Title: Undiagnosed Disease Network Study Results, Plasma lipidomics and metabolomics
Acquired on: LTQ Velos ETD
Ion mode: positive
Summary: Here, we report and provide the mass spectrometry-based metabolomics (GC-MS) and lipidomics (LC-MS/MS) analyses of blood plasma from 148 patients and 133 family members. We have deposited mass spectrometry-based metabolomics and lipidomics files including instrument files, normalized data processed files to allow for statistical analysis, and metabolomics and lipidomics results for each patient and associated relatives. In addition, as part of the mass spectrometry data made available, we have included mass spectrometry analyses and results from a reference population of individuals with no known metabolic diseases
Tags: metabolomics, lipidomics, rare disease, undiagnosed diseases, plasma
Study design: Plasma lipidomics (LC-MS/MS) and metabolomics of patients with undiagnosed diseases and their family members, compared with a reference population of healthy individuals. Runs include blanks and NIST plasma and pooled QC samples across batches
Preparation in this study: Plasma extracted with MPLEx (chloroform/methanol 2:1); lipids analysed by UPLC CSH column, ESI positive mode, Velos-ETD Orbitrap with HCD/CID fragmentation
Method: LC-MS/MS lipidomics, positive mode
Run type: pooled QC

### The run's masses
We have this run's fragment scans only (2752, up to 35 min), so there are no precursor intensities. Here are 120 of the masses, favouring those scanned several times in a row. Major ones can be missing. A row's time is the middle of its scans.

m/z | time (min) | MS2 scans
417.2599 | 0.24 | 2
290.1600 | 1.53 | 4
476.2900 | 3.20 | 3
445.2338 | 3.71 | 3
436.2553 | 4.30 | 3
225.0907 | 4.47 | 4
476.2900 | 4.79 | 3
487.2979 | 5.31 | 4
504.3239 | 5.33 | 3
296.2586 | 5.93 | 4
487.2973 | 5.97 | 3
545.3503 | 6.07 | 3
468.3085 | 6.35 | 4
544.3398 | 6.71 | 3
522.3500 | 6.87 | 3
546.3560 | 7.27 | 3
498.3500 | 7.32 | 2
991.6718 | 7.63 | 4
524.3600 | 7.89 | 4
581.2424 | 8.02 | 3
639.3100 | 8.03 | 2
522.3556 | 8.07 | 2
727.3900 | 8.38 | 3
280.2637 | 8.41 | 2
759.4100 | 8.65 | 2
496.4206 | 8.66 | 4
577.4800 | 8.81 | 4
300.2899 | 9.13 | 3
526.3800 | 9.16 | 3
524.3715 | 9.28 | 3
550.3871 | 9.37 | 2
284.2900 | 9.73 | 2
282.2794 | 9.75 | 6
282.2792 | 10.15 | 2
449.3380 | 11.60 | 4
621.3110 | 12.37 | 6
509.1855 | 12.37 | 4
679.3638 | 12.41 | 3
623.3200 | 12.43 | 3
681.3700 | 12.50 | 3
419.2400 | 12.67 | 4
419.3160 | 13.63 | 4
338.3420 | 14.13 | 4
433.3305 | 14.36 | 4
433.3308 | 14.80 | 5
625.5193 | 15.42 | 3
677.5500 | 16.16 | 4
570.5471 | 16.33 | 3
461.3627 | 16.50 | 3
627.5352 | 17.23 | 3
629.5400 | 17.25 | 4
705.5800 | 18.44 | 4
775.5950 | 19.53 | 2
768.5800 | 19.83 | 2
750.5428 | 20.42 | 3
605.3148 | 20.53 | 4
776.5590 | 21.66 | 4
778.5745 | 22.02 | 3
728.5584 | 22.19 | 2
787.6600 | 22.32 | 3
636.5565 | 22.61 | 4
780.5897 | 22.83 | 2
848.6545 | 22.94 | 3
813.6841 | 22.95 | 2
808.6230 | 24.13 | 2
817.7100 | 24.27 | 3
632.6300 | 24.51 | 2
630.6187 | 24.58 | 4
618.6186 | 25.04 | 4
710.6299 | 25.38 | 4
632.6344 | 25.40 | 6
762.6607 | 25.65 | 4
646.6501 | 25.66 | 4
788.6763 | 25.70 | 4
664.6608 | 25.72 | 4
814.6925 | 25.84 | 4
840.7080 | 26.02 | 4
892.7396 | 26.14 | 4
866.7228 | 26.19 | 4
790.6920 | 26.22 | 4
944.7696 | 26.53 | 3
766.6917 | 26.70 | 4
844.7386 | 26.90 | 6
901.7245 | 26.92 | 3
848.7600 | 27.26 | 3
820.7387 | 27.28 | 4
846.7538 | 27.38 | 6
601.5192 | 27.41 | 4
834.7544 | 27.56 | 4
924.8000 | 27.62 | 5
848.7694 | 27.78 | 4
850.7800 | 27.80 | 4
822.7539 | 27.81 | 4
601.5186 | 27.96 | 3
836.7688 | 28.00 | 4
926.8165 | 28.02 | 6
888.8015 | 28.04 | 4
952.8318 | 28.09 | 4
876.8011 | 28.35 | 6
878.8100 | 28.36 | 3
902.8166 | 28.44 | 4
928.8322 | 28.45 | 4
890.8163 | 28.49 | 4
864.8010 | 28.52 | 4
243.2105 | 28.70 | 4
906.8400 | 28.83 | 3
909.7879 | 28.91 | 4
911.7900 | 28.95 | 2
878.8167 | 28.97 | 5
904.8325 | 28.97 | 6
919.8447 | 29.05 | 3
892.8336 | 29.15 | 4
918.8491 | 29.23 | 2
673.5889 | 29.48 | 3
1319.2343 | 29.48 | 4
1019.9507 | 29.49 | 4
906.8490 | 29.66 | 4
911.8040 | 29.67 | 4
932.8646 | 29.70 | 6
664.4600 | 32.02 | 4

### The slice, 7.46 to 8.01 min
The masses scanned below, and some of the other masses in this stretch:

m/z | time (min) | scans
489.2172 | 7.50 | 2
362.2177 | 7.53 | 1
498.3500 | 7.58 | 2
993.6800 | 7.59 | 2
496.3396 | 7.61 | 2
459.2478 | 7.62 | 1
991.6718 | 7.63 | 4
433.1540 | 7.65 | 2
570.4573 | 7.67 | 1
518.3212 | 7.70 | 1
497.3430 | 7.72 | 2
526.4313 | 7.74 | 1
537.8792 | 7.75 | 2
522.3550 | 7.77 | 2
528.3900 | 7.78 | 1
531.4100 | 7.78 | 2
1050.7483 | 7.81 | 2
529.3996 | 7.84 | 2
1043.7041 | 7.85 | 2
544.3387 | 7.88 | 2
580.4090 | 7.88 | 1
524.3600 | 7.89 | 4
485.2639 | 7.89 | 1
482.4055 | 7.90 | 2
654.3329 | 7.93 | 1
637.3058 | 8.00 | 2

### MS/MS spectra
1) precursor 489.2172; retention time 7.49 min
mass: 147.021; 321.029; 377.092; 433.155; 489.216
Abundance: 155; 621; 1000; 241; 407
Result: Tentative formulas, best first: C23H39O7P2+, score 0.14. Neutral losses: C4H8 to 433.155.

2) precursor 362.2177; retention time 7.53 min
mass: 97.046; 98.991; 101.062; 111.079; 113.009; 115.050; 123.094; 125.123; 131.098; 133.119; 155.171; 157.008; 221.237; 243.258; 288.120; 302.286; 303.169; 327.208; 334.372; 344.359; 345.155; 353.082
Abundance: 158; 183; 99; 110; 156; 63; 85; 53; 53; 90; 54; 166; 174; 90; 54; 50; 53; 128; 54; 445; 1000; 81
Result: Ion formula C17H32NO7+; adduct and structure open. This scan alone may not settle the call.

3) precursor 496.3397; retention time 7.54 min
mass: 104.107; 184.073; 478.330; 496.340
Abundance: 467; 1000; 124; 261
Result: Lipid: LPC 16:0 (C24H50NO7P, [M+H]+).
Peak formulas, by exact mass: m/z 496.340 precursor | m/z 478.330 C24H49NO6P+ loss of H2O | m/z 184.073 C5H15NO4P+ | m/z 104.107 C5H14NO+

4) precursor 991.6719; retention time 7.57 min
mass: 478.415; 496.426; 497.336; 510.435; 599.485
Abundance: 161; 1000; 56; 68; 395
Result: Elutes with scan 3, and together they fit one molecule, C24H50NO7P, as [M+H]+ there and [2M+H]+ here. The ion is then C48H101N2O14P2+.

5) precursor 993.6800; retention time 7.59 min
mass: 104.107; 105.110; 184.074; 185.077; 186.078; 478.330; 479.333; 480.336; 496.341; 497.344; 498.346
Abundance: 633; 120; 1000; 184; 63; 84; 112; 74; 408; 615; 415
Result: Ion formula probably C48H101N2O14P2+. What was isolated is the M+2 isotope of that ion. Confidence 0.72.

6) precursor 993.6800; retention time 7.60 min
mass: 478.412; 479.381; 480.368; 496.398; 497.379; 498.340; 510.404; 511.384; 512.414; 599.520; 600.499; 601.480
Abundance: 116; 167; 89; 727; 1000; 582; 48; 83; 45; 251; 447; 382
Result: Ion formula probably C48H101N2O14P2+. What was isolated is the M+2 isotope of that ion. Confidence 0.75.

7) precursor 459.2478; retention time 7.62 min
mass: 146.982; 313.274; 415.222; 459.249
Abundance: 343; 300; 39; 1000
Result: Tentatively C=COP(=O)(O)OCC(O)COC(=O)CCCCCCCCCCCCCCC or a related isomer (C21H41O7P, [M+Na]+). Confidence 0.51. Class: Glycerophospholipids.
Peak formulas, by exact mass: m/z 459.249 precursor | m/z 415.222 C19H37NaO6P+ loss of C2H4O | m/z 313.274 C19H37O3+ | m/z 146.982 C2H5NaO4P+
Candidates for C21H41O7P [M+Na]+, with the chance of each: 0.25 C=COP(=O)(O)OCC(O)COC(=O)CCCCCCCCCCCCCCC | 0.10 CCCCCCCCCCCCCCCC(=O)OCC(O)COP1(=O)OCCO1 (in silico) | 0.65 none of these

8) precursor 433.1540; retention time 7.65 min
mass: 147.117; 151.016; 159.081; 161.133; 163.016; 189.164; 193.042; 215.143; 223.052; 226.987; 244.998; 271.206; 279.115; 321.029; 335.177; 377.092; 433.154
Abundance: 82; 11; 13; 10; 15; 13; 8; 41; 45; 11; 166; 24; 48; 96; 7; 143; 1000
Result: Tentative formulas, best first: C24H27NaO4P+, score 0.27. Neutral losses: C4H8 to 377.092. Small ions: 161.133 C12H17+, 147.117 C11H15+.

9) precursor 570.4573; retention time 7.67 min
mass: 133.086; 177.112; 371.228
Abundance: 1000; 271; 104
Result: C29H64NO9+; most likely C29H60O9 as [M+NH4]+. No structure assigned. Confidence 0.92.
Peak formulas, by exact mass: m/z 371.228 C16H35O9+ | m/z 177.112 C8H17O4+ | m/z 133.086 C6H13O3+
Candidates for C29H60O9 [M+NH4]+, with the chance of each: 0.27 CCCCCCCCCCCC(C)OCCOCCOCCOCCOCCOCCOCCOCCO | 0.18 CCCCCCCCCCCCCOCCOCCOCCOCCOCCOCCOCCOCCO | 0.55 none of these

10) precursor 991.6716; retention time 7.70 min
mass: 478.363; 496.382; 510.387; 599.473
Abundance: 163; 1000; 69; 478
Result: Appears at about the same time as scan 3, and the two masses fit one molecule, C24H50NO7P, as [M+H]+ there and [2M+H]+ here. The ion is then C48H101N2O14P2+.

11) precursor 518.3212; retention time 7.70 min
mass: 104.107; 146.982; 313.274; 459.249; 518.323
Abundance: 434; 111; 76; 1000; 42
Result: Likely the lipid LPC 16:0 (C24H50NO7P, [M+Na]+). Confidence 0.73.
Peak formulas, by exact mass: m/z 518.323 precursor | m/z 459.249 C21H41NaO7P+ loss of C3H9N | m/z 313.274 C19H37O3+ | m/z 146.982 C2H5NaO4P+ | m/z 104.107 C5H14NO+

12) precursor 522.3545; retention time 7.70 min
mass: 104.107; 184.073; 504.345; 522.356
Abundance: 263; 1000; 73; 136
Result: lysophosphatidylcholine; LPC 18:1; C26H52NO7P; [M+H]+. The chain is known only by its carbons and double bonds.
Peak formulas, by exact mass: m/z 522.356 precursor | m/z 504.345 C26H51NO6P+ loss of H2O | m/z 184.073 C5H15NO4P+ | m/z 104.107 C5H14NO+

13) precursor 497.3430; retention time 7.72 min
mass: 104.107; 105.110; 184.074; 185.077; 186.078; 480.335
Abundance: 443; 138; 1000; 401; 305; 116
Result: Ion formula C24H51NO7P+; adduct and structure open. What was isolated is the M+1 isotope of that ion. Confidence 0.97.

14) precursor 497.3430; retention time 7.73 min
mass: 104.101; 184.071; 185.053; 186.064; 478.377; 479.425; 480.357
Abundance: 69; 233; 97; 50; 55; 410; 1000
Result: Ion formula C24H51NO7P+; adduct and structure open. What was isolated is the M+1 isotope of that ion.

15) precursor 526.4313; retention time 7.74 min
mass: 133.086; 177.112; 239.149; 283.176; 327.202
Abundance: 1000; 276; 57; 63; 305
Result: C27H60NO8+; most likely C27H56O8 as [M+NH4]+. No structure assigned. Confidence 0.98.
Peak formulas, by exact mass: m/z 327.202 C14H31O8+ | m/z 283.176 C12H27O7+ | m/z 239.149 C10H23O6+
Candidates for C27H56O8 [M+NH4]+, with the chance of each: 0.17 CCCCCCCCCCCCCOCCOCCOCCOCCOCCOCCOCCO | 0.09 CCCCCCCCCCCC(C)OCCOCCOCCOCCOCCOCCOCCO (in silico) | 0.74 none of these

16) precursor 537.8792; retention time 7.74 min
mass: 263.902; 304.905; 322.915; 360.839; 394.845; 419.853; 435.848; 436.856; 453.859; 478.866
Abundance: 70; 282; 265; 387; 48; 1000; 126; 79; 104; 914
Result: Likely inorganic or metal-containing ion. Confidence 0.80.

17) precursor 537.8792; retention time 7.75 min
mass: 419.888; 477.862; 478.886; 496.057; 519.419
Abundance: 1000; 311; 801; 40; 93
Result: Likely inorganic or metal-containing ion. Confidence 0.80.

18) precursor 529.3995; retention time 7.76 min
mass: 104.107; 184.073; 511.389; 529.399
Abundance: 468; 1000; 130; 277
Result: Tentative formulas, best first: C32H53N2O4+, score 0.84; C25H58N2O7P+, score 0.16. Top candidate: [M+H]+ of C32H52N2O4. If C32H53N2O4+: fragments: 511.389 C32H51N2O3+, 104.107 C5H14NO+. Neutral losses: H2O to 511.389.

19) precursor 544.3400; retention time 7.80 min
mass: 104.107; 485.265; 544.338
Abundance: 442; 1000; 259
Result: Ion formula probably C28H51NO7P+.

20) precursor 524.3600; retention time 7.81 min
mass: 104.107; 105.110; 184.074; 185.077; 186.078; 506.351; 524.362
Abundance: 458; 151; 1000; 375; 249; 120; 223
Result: Ion formula probably C26H53NO7P+. What was isolated is the M+2 isotope of that ion. Confidence 0.79.

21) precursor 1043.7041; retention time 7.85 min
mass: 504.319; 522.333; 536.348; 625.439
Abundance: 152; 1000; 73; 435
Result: Appears at about the same time as scan 12, and the two masses fit one molecule, C26H52NO7P, as [M+H]+ there and [2M+H]+ here. That would make the ion C52H105N2O14P2+.

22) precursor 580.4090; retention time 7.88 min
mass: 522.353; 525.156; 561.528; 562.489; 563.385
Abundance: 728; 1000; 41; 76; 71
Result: Ion formula probably C28H59N3O7P+. This scan alone may not settle the call. Some main peaks are unassigned, so the spectrum may be mixed.

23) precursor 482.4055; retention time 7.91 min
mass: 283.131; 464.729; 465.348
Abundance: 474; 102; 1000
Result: Ion formula C25H56NO7+; adduct and structure open. This scan alone may not settle the call. Some main peaks are unassigned, so the spectrum may be mixed.

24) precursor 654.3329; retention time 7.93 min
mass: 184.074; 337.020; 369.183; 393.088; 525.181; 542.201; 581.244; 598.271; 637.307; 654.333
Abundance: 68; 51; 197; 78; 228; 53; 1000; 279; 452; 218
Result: Ion formula probably C33H54NO8P2+. Confidence 0.58.
Peak formulas, by exact mass: m/z 654.333 precursor | m/z 637.307 C33H51O8P2+ loss of NH3 | m/z 598.271 C29H46NO8P2+ loss of C4H8 | m/z 581.244 C29H43O8P2+ loss of C4H11N | m/z 525.181 C25H35O8P2+ | m/z 369.183 C19H30O5P+ | m/z 184.074 C5H15NO4P+

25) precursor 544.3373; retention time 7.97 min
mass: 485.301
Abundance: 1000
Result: C26H52NNaO7P+; most likely C26H52NO7P as [M+Na]+. No structure assigned. This scan alone may not settle the call. Confidence 0.91.

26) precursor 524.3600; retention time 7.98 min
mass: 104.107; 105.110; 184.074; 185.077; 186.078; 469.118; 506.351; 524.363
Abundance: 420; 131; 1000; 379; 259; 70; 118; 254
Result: Ion formula probably C26H53NO7P+. What was isolated is the M+2 isotope of that ion. Confidence 0.78.

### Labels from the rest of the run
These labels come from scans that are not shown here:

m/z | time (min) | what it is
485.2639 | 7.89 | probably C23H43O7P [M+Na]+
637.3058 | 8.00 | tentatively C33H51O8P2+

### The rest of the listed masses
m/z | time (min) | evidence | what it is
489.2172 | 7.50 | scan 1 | unlabelled
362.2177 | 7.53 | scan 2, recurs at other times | probably C17H32NO7+ (perhaps background, or a peak's tail)
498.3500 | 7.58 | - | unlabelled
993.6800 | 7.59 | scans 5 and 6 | perhaps an isotope peak of C48H101N2O14P2+
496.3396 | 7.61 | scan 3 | LPC 16:0, C24H50NO7P [M+H]+
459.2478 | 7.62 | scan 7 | tentatively C=COP(=O)(O)OCC(O)COC(=O)CCCCCCCCCCCCCCC or an isomer, C21H41O7P [M+Na]+
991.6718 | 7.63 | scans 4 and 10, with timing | probably [2M+H]+ of the molecule that gives 496.3396 (LPC 16:0)
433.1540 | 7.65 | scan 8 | unlabelled
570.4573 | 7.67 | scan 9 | probably C29H60O9 [M+NH4]+
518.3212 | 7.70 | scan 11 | likely LPC 16:0, C24H50NO7P [M+Na]+
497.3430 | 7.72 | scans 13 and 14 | perhaps an isotope peak of C24H51NO7P+
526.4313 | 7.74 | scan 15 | probably C27H56O8 [M+NH4]+
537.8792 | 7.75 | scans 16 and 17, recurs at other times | probably an inorganic or metal-containing ion (perhaps background, or a peak's tail)
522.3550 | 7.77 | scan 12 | LPC 18:1, C26H52NO7P [M+H]+
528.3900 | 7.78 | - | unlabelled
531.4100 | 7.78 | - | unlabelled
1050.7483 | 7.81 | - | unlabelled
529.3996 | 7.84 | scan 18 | unlabelled
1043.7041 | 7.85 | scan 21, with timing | probably [2M+H]+ of the molecule that gives 522.3550 (LPC 18:1)
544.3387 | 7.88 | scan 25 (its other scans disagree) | probably C26H52NO7P [M+Na]+
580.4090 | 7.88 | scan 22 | tentatively C28H59N3O7P+ (the spectrum may be mixed)
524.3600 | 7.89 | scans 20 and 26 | perhaps an isotope peak of C26H53NO7P+
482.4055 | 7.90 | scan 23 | probably C25H56NO7+ (the spectrum may be mixed)
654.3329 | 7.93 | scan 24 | tentatively C33H54NO8P2+

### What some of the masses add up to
- At 7.61 min, 2 masses probably come from one molecule, LPC 16:0 (C24H50NO7P): 496.3396 [M+H]+ and 991.6718 [2M+H]+.
- At 7.77 min, 2 masses probably come from one molecule, LPC 18:1 (C26H52NO7P): 522.3550 [M+H]+ and 1043.7041 [2M+H]+.